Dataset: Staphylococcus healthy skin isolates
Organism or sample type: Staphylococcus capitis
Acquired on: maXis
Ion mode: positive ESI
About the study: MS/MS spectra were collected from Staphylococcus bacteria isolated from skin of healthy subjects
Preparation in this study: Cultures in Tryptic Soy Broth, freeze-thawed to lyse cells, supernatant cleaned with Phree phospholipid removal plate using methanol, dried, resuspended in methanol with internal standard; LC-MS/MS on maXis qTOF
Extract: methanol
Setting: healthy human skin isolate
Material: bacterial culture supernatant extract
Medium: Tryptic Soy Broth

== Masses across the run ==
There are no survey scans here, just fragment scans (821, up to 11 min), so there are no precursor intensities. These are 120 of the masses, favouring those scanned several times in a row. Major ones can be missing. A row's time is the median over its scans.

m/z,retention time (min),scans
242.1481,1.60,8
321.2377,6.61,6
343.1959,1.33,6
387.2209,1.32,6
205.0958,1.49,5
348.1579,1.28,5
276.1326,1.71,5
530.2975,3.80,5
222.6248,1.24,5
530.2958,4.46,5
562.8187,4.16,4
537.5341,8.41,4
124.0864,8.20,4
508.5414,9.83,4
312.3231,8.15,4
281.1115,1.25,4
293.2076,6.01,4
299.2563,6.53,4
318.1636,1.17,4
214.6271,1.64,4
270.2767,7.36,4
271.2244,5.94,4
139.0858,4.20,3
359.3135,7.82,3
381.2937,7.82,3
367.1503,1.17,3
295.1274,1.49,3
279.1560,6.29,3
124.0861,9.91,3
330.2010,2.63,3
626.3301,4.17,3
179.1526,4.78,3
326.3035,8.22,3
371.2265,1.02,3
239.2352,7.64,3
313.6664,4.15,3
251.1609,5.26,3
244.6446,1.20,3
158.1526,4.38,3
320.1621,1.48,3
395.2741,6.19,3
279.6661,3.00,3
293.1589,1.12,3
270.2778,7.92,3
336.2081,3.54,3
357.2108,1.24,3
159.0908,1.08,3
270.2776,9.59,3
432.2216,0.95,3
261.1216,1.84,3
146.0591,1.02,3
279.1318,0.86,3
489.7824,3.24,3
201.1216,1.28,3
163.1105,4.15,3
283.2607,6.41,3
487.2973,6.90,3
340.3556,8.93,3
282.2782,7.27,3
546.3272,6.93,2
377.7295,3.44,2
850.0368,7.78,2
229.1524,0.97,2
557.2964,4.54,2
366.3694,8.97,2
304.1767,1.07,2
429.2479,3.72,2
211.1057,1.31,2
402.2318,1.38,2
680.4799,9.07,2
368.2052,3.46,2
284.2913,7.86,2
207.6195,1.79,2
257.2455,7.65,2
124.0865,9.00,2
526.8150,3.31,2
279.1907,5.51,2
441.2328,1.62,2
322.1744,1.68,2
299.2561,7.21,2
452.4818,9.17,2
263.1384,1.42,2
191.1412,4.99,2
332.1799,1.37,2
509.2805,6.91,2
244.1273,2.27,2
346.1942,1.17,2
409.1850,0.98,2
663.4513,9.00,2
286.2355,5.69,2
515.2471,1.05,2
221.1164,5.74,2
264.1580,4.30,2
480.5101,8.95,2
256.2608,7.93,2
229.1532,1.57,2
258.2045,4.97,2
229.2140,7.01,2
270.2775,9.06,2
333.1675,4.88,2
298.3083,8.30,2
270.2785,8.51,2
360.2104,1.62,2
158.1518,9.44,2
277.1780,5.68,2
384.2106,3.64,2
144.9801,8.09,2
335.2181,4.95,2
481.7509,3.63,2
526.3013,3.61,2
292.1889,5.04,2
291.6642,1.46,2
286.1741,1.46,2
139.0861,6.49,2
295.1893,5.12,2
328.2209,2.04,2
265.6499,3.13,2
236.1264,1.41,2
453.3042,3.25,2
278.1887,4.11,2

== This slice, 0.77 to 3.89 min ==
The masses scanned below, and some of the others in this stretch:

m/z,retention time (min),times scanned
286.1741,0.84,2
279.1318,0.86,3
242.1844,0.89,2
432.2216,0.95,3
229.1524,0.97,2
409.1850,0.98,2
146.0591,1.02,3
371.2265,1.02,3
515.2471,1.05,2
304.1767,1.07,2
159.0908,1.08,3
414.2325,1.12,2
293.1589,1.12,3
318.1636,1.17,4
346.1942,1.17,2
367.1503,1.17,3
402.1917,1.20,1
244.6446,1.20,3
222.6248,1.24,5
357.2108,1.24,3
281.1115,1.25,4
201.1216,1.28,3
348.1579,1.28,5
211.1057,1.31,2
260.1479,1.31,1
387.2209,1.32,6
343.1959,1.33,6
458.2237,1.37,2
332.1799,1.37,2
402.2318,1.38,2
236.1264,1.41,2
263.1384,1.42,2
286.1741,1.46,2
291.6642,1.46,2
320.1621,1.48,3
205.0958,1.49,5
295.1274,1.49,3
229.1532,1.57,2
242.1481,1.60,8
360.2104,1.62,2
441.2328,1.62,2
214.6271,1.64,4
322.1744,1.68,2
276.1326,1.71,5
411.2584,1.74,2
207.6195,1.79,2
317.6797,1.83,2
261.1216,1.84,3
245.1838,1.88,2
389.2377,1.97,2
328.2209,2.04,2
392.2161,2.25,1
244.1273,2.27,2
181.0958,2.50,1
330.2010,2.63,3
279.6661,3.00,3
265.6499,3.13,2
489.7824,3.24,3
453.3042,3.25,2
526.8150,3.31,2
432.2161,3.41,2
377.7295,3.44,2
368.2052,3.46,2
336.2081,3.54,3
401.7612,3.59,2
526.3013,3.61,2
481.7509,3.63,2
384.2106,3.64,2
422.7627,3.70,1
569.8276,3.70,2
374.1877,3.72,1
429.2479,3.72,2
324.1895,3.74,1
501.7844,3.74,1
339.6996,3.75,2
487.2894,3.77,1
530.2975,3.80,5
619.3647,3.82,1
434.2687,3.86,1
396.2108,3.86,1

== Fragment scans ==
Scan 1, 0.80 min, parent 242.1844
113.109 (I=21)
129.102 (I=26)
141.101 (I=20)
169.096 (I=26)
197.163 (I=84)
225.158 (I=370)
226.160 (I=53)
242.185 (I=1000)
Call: Ion C12H24N3O2+, likely [M+H]+ of C12H23N3O2; structure open. (p = 0.72).
Assigned peaks: 113.109 = C6H13N2+; 129.102 = C6H13N2O+; 141.101 = C7H13N2O+; 169.096 = C8H13N2O2+ loss of C4H11N; 197.163 = C11H21N2O+ loss of CH3NO; 225.158 = C12H21N2O2+ loss of NH3; 242.185 = C12H24N3O2+ (precursor)
Ranked candidates for C12H23N3O2 [M+H]+: 0.40 3-(4-aminobutyl)-6-(2-methylpropyl)piperazine-2,5-dione, CC(C)CC1NC(=O)C(CCCCN)NC1=O; 0.10 3-(4-aminobutyl)-6-[(2S)-butan-2-yl]piperazine-2,5-dione, CCC(C)C1NC(=O)C(CCCCN)NC1=O (in silico); 0.50 none of these

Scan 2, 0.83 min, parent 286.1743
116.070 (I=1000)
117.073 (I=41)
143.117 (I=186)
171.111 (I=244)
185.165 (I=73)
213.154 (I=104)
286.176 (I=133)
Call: Ion C13H24N3O4+, likely [M+H]+ of C13H23N3O4; structure open. (p = 0.99).
Assigned peaks: 116.070 = C5H10NO2+; 143.117 = C7H15N2O+; 171.111 = C8H15N2O2+; 185.165 = C10H21N2O+; 286.176 = C13H24N3O4+ (precursor)
Ranked candidates for C13H23N3O4 [M+H]+: 0.05 Ala-Val-Pro, CC(N)C(=O)NC(C(=O)N1CCCC1C(=O)O)C(C)C; 0.05 CC(C)CC(N)C(=O)NCC(=O)N1CCCC1C(=O)O; 0.04 Gly-Leu-Pro, CC(C)CC(NC(=O)CN)C(=O)N1CCCC1C(=O)O; 0.86 none of these

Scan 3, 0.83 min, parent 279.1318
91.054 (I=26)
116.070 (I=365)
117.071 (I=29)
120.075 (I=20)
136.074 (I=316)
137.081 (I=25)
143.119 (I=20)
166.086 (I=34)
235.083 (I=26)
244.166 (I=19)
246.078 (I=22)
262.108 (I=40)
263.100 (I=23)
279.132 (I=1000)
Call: Tentative: tyrosyl-proline (C14H18N2O4, [M+H]+), NC(Cc1ccc(O)cc1)C(=O)N1CCCC1C(=O)O, or a close isomer.
Assigned peaks: 91.054 = C7H7+; 116.070 = C5H10NO2+; 136.074 = C8H10NO+; 137.081 = C5H13O4+; 262.108 = C14H16NO4+ loss of NH3; 279.132 = C14H19N2O4+ (precursor)

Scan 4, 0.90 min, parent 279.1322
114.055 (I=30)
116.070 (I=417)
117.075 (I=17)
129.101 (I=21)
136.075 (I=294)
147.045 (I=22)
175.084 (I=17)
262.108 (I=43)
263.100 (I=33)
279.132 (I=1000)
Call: C14H18N2O4, [M+H]+: tyrosyl-proline or an isomer (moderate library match). N1(C(=O)C(N)Cc2ccc(O)cc2)CCCC1C(=O)O. Belongs to Organic acids and derivatives / Carboxylic acids and derivatives.
Assigned peaks: 114.055 = C5H8NO2+; 116.070 = C5H10NO2+; 136.075 = C8H10NO+; 147.045 = C9H7O2+; 262.108 = C14H16NO4+ loss of NH3

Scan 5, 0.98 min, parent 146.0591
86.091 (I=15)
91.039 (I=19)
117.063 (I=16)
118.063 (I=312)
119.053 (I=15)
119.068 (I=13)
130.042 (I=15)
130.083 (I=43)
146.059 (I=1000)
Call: The ion is C9H8NO+. (p = 0.92).
Assigned peaks: 118.063 = C8H8N+ loss of CO; 146.059 = C9H8NO+ (precursor)

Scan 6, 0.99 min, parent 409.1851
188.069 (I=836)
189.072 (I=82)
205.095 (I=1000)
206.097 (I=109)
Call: The ion is C22H25N4O4+. (p = 0.99) Class: Indoles and derivatives.

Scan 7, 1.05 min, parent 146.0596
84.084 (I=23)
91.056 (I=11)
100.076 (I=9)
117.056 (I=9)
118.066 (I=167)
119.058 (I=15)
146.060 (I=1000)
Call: The ion is C9H8NO+. (p = 1.00).
Assigned peaks: 91.056 = C7H7+ loss of C2HNO; 118.066 = C8H8N+ loss of CO; 146.060 = C9H8NO+ (precursor)

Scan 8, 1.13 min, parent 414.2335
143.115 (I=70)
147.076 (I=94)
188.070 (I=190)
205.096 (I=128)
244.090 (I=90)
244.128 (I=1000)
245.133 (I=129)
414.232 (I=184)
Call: Ion C18H32N5O6+, likely [M+H]+ of C18H31N5O6; structure open. (p = 0.95). Class: Polypeptides.
Assigned peaks: 147.076 = C5H11N2O3+; 188.070 = C11H10NO2+; 205.096 = C11H13N2O2+; 244.090 = C9H14N3O5+; 244.128 = C10H18N3O4+; 414.232 = C18H32N5O6+ (precursor)
Ranked candidates for C18H31N5O6 [M+H]+: 0.06 CC(N)C(=O)NC(C(=O)N1CCCC1C(=O)NC(CCC(N)=O)C(=O)O)C(C)C (in silico); 0.06 CCC(C)C(NC(=O)CN)C(=O)N1CCCC1C(=O)NC(CCC(N)=O)C(=O)O (in silico); 0.04 CC(C)CC(NC(=O)CN)C(=O)N1CCCC1C(=O)NC(CCC(N)=O)C(=O)O (in silico); 0.84 none of these

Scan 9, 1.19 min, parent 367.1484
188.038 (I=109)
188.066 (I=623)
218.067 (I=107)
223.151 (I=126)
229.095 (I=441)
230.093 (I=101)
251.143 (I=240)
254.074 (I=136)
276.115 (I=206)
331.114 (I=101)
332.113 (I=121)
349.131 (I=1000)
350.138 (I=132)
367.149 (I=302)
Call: The ion is C17H23N2O7+. A better scan would help confirm this.

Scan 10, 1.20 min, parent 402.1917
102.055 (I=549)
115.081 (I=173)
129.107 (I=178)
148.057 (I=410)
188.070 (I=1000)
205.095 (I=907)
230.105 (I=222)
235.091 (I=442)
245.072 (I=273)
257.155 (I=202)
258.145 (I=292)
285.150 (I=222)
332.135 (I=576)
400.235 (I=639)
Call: Fragments with one fitting formula: 102.055 C4H8NO2+. No formula scored well. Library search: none.

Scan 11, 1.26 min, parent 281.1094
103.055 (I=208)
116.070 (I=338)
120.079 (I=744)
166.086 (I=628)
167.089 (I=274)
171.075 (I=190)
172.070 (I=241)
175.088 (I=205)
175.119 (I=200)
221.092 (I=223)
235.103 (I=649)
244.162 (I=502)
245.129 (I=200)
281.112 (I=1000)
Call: The ion is C13H17N2O5+. A better scan would help confirm this.

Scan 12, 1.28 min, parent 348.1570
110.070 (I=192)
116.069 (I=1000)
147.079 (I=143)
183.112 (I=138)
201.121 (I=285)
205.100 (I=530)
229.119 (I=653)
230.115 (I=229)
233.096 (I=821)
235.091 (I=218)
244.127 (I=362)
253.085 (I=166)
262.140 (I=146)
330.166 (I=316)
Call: Ion C14H26N3O5S+, likely [M+H]+ of C14H25N3O5S; structure open. (p = 0.91). Class: Carboxylic acids and derivatives. A better scan would help confirm this.
Assigned peaks: 110.070 = C5H8N3+; 116.069 = C5H10NO2+; 183.112 = C9H15N2O2+; 201.121 = C9H17N2O3+; 205.100 = C8H17N2O2S+; 229.119 = C10H17N2O4+; 230.115 = C9H16N3O4+; 233.096 = C9H17N2O3S+; 235.091 = C12H15N2OS+; 244.127 = C10H18N3O4+; 253.085 = C8H17N2O5S+ loss of C6H9N
Ranked candidates for C14H25N3O5S [M+H]+: 0.39 Thr-Met-Pro, CSCCC(NC(=O)C(N)C(C)O)C(=O)N1CCCC1C(=O)O; 0.61 none of these

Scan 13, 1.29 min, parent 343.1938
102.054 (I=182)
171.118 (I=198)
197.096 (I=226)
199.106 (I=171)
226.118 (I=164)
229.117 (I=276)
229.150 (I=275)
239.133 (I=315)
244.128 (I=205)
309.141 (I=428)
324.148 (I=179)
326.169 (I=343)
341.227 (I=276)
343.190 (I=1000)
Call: Mass differences fit NH3 to 326.169. Fragments with one fitting formula: 102.054 C4H8NO2+. Tentative formulas, best first: C13H28N4NaO5+, score 0.27. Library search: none.

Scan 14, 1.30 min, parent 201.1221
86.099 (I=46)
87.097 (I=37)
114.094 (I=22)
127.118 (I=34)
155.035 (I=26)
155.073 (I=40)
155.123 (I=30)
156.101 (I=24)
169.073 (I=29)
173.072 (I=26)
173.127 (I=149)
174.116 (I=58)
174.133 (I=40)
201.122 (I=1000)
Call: The ion is C9H17N2O3+. A better scan would help confirm this.

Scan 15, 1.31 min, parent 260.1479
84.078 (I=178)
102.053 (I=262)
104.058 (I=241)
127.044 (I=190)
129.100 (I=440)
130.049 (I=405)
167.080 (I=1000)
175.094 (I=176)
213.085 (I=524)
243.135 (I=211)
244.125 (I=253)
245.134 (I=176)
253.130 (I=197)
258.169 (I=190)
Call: Best ion formula, uncertain: C12H22NO5+. A better scan would help confirm this. Much of the strong signal is not assigned to this ion.

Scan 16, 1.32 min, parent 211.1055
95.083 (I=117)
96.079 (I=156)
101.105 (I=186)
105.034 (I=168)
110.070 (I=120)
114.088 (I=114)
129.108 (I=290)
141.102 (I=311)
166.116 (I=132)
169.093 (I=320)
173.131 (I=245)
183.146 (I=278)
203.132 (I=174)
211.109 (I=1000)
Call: Best ion formula, uncertain: C10H15N2O3+. A better scan would help confirm this.

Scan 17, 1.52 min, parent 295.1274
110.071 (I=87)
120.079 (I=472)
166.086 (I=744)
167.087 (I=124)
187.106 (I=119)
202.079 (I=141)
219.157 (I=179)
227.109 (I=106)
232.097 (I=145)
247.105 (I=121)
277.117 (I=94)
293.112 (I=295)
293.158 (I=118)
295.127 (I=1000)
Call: Ion C14H19N2O5+, likely [M+H]+ of C14H18N2O5; structure open. (p = 0.91).
Assigned peaks: 166.086 = C9H12NO2+; 187.106 = C8H15N2O3+; 232.097 = C13H14NO3+ loss of CH5NO2; 247.105 = C13H15N2O3+ loss of CH4O2; 277.117 = C14H17N2O4+ loss of H2O; 295.127 = C14H19N2O5+ (precursor)
Ranked candidates for C14H18N2O5 [M+H]+: 0.35 Glutamylphenylalanine, NC(CCC(=O)NC(Cc1ccccc1)C(=O)O)C(=O)O; 0.07 CC(=O)NC(CO)C(=O)NC(Cc1ccccc1)C(=O)O; 0.06 Gaburedin A, O=C(O)CCCNC(=O)NC(Cc1ccccc1)C(=O)O; 0.03 4-amino-4-[(1-carboxy-2-phenylethyl)carbamoyl]butanoic acid, NC(CCC(=O)O)C(=O)NC(Cc1ccccc1)C(=O)O; 0.49 none of these

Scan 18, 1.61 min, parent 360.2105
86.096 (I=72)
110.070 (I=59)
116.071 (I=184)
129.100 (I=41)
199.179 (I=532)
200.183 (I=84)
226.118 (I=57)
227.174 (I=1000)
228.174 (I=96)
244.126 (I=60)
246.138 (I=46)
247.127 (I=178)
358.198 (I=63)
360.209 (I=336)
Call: Ion C16H30N3O6+, likely [M+H]+ of C16H29N3O6; structure open. (p = 0.97).
Assigned peaks: 86.096 = C5H12N+; 110.070 = C5H8N3+; 116.071 = C5H10NO2+; 199.179 = C11H23N2O+; 226.118 = C10H16N3O3+; 227.174 = C12H23N2O2+; 247.127 = C10H19N2O5+; 360.209 = C16H30N3O6+ (precursor)
Ranked candidates for C16H29N3O6 [M+H]+: 0.11 Leu-Leu-Asp, CC(C)CC(N)C(=O)NC(CC(C)C)C(=O)NC(CC(=O)O)C(=O)O; 0.10 Ile-Ile-Asp, CCC(C)C(N)C(=O)NC(C(=O)NC(CC(=O)O)C(=O)O)C(C)CC; 0.10 Leu-Ile-Asp, CCC(C)C(NC(=O)C(N)CC(C)C)C(=O)NC(CC(=O)O)C(=O)O; 0.10 Ile-Leu-Asp, CCC(C)C(N)C(=O)NC(CC(C)C)C(=O)NC(CC(=O)O)C(=O)O; 0.59 none of these

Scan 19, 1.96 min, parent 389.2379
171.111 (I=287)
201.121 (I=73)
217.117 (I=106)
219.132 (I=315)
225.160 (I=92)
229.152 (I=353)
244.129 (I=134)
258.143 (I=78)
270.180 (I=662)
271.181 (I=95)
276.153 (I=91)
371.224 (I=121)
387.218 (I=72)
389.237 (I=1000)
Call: Ion C17H33N4O6+, likely [M+H]+ of C17H32N4O6; structure open. (p = 0.97).
Assigned peaks: 171.111 = C8H15N2O2+; 217.117 = C9H17N2O4+; 219.132 = C9H19N2O4+; 225.160 = C12H21N2O2+; 229.152 = C11H21N2O3+; 244.129 = C10H18N3O4+; 258.143 = C11H20N3O4+; 270.180 = C13H24N3O3+; 276.153 = C11H22N3O5+; 389.237 = C17H33N4O6+ (precursor)
Ranked candidates for C17H32N4O6 [M+H]+: 0.06 CC(N)C(=O)NC(C(=O)NC(C(=O)NC(C(=O)O)C(C)O)C(C)C)C(C)C; 0.04 CC(C)CC(N)C(=O)NCC(=O)NC(C(=O)NC(C(=O)O)C(C)O)C(C)C (in silico); 0.90 none of these

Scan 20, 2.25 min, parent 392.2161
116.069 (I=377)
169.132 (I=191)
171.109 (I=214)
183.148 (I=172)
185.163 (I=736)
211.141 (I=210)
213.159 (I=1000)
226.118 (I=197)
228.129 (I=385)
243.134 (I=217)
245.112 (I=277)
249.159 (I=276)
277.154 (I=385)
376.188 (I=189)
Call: Ion C20H30N3O5+, likely [M+H]+ of C20H29N3O5; structure open. (p = 0.91).
Assigned peaks: 116.069 = C5H10NO2+; 169.132 = C9H17N2O+; 183.148 = C10H19N2O+; 185.163 = C10H21N2O+; 211.141 = C11H19N2O2+; 213.159 = C11H21N2O2+; 226.118 = C10H16N3O3+; 243.134 = C11H19N2O4+; 245.112 = C10H17N2O5+; 249.159 = C14H21N2O2+; 277.154 = C15H21N2O3+; 376.188 = C19H26N3O5+ loss of CH4

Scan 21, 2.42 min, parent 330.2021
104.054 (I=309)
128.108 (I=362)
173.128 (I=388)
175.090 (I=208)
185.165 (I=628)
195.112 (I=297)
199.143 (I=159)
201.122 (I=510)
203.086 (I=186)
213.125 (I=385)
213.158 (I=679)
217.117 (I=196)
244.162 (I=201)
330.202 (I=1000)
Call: Ion C15H28N3O5+, likely [M+H]+ of C15H27N3O5; structure open. (p = 0.97).
Assigned peaks: 128.108 = C7H14NO+; 173.128 = C8H17N2O2+; 185.165 = C10H21N2O+; 195.112 = C10H15N2O2+; 199.143 = C10H19N2O2+; 201.122 = C9H17N2O3+; 213.125 = C10H17N2O3+; 213.158 = C11H21N2O2+; 217.117 = C9H17N2O4+; 330.202 = C15H28N3O5+ (precursor)

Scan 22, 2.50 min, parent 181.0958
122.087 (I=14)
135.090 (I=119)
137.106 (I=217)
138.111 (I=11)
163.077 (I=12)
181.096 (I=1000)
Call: The ion is C9H13N2O2+. (p = 1.00).
Assigned peaks: 135.090 = C8H11N2+ loss of CH2O2; 137.106 = C8H13N2+ loss of CO2; 181.096 = C9H13N2O2+ (precursor)

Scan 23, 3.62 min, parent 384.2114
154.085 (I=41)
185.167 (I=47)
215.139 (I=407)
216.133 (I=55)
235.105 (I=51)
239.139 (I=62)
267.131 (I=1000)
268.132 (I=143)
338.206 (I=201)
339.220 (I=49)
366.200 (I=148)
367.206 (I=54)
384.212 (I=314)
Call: Ion C18H30N3O6+, likely [M+H]+ of C18H29N3O6; structure open. (p = 0.92).
Assigned peaks: 154.085 = C8H12NO2+; 215.139 = C10H19N2O3+; 216.133 = C9H18N3O3+; 239.139 = C12H19N2O3+; 267.131 = C13H19N2O4+; 338.206 = C17H28N3O4+ loss of CH2O2; 366.200 = C18H28N3O5+ loss of H2O; 384.212 = C18H30N3O6+ (precursor)

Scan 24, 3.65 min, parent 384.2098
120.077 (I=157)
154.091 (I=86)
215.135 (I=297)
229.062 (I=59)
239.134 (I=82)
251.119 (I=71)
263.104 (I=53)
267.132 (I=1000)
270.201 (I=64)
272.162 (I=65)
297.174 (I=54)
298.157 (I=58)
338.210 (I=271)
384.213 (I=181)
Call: Ion C18H30N3O6+, likely [M+H]+ of C18H29N3O6; structure open. A better scan would help confirm this. (p = 0.89).
Assigned peaks: 120.077 = C3H10N3O2+; 251.119 = C16H15N2O+; 267.132 = C13H19N2O4+; 298.157 = C17H20N3O2+; 338.210 = C17H28N3O4+ loss of CH2O2; 384.213 = C18H30N3O6+ (precursor)

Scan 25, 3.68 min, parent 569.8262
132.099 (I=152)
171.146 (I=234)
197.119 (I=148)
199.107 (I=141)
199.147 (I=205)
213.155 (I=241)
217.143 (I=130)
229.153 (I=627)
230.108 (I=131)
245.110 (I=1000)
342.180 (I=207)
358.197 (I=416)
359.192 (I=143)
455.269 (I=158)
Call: No formula scored well. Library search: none.

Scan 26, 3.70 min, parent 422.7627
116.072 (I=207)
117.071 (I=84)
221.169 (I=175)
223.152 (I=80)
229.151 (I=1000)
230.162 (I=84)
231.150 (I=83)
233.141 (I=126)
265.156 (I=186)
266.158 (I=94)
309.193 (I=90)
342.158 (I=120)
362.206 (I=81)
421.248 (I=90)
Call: Fragments with one fitting formula: 116.072 C5H10NO2+. No formula scored well. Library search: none.

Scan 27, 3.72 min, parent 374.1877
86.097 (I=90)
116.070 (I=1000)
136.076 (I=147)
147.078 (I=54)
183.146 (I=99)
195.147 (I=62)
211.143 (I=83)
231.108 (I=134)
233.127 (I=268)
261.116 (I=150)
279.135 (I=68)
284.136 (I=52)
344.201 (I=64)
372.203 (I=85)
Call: Fragments with one fitting formula: 116.070 C5H10NO2+, 86.097 C5H12N+. No formula scored well. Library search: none.

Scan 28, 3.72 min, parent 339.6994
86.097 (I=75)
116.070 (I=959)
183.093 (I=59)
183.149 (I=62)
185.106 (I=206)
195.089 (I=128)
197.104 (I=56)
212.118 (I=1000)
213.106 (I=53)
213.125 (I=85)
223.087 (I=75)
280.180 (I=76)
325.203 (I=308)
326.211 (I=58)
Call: Fragments with one fitting formula: 116.070 C5H10NO2+, 86.097 C5H12N+. No formula scored well. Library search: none.

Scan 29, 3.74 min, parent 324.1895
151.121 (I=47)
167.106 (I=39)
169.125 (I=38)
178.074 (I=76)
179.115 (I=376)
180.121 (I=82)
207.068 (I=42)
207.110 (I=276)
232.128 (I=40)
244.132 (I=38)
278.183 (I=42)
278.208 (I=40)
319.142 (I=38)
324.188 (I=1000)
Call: Best ion formula, uncertain: C16H26N3O4+. A better scan would help confirm this. (p = 0.72).
Assigned peaks: 151.121 = C9H15N2+; 167.106 = C10H15O2+; 232.128 = C9H18N3O4+ loss of C7H8; 244.132 = C15H18NO2+; 278.183 = C15H24N3O2+ loss of CH2O2; 324.188 = C16H26N3O4+ (precursor)

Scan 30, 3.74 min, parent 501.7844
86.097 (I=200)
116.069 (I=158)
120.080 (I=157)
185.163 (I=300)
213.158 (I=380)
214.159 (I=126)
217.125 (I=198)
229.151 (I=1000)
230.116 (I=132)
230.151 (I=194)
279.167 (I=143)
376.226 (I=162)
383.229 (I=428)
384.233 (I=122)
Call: Fragments with one fitting formula: 116.069 C5H10NO2+, 86.097 C5H12N+. Possible markers: 86.097 (leucine or isoleucine immonium). No formula scored well. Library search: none.

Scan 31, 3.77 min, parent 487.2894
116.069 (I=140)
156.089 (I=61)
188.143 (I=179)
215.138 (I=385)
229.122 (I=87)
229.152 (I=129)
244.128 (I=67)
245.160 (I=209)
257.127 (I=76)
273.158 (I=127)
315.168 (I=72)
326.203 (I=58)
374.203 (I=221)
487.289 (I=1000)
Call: Ion C26H39N4O5+, likely [M+H]+ of C26H38N4O5; structure open. A better scan would help confirm this. (p = 0.72).
Assigned peaks: 116.069 = C5H10NO2+; 188.143 = C13H18N+; 215.138 = C10H19N2O3+; 229.122 = C15H17O2+; 229.152 = C11H21N2O3+; 244.128 = C10H18N3O4+; 245.160 = C10H21N4O3+; 374.203 = C20H28N3O4+; 487.289 = C26H39N4O5+ (precursor)

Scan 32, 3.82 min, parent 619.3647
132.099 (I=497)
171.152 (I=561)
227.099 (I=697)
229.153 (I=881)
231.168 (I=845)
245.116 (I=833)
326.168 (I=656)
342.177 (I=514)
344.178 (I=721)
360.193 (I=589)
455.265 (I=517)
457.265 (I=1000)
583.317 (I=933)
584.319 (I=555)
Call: No formula scored well. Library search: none.

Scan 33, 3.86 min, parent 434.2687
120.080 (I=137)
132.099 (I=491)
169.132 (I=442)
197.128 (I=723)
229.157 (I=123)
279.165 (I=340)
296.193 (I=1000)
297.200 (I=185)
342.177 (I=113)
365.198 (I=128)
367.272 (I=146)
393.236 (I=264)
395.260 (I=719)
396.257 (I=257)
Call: No formula scored well. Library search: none.

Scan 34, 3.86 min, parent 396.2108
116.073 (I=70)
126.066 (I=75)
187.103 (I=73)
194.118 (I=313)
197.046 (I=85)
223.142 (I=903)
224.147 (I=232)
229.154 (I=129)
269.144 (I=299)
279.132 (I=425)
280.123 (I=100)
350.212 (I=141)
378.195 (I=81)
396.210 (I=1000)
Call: Ion C19H30N3O6+, likely [M+H]+ of C19H29N3O6; structure open. A better scan would help confirm this. (p = 0.85).
Assigned peaks: 126.066 = C5H8N3O+; 194.118 = C11H16NO2+; 223.142 = C12H19N2O2+; 229.154 = C11H21N2O3+; 279.132 = C14H19N2O4+; 396.210 = C19H30N3O6+ (precursor)

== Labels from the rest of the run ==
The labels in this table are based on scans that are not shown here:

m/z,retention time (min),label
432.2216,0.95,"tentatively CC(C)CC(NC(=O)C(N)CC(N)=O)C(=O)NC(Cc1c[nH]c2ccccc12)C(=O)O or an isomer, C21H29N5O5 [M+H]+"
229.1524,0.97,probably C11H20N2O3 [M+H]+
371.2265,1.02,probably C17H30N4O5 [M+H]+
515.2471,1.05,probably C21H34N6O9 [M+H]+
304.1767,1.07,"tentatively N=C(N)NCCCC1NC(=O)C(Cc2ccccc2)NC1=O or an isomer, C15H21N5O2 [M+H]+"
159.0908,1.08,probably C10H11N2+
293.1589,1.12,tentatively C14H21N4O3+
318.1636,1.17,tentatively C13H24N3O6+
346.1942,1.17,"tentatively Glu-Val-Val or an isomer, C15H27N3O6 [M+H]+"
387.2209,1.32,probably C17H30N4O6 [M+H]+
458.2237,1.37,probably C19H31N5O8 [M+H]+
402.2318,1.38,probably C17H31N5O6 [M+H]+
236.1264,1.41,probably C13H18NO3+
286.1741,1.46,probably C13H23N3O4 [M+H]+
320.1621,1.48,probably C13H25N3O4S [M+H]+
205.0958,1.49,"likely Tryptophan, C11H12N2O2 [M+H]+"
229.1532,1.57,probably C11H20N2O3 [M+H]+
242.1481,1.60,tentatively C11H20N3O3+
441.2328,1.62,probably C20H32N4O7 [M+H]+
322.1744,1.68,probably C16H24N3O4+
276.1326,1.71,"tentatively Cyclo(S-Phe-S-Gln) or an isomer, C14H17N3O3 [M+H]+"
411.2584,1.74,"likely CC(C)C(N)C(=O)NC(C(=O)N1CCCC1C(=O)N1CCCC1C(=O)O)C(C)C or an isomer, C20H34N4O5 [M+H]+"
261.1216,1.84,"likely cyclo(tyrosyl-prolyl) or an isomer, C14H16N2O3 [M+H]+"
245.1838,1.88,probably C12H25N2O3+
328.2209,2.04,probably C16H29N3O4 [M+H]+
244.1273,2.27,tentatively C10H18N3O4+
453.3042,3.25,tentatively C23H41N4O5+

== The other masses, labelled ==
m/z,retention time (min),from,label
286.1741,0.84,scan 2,probably C13H23N3O4 [M+H]+
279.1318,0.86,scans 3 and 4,"tentatively tyrosyl-proline or an isomer, C14H18N2O4 [M+H]+"
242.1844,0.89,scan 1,probably C12H23N3O2 [M+H]+
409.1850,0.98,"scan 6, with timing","C22H25N4O4+, though it may just be [M+K]+ of the molecule that gives 371.2265 (C17H30N4O5)"
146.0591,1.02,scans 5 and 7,C9H8NO+
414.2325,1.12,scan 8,probably C18H31N5O6 [M+H]+
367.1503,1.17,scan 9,probably C17H23N2O7+
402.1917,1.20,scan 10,unknown
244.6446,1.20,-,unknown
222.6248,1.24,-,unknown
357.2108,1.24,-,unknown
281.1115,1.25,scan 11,probably C13H17N2O5+
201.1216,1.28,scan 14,probably C9H17N2O3+
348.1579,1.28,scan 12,probably C14H25N3O5S [M+H]+
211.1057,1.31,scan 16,tentatively C10H15N2O3+
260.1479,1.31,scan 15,tentatively C12H22NO5+ (the spectrum may be mixed)
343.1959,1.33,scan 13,unknown
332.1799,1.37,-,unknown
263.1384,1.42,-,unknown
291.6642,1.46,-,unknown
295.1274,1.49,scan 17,probably C14H18N2O5 [M+H]+
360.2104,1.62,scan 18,probably C16H29N3O6 [M+H]+
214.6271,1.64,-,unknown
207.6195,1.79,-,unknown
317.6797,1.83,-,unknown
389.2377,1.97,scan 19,probably C17H32N4O6 [M+H]+
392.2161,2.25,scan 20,probably C20H29N3O5 [M+H]+
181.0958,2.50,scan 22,C9H13N2O2+
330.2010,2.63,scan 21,probably C15H27N3O5 [M+H]+
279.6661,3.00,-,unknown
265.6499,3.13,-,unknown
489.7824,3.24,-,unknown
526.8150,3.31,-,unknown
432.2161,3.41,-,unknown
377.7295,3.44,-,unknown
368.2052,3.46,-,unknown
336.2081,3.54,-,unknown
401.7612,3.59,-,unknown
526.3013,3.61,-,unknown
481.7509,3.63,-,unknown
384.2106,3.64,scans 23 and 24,probably C18H29N3O6 [M+H]+
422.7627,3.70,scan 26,unknown
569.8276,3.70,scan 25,unknown
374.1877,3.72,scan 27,unknown
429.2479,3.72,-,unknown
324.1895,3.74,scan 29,tentatively C16H26N3O4+
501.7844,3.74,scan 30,unknown
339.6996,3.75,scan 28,unknown
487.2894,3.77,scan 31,probably C26H38N4O5 [M+H]+
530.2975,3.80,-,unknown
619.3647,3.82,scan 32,unknown
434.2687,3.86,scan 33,unknown
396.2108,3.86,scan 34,probably C19H29N3O6 [M+H]+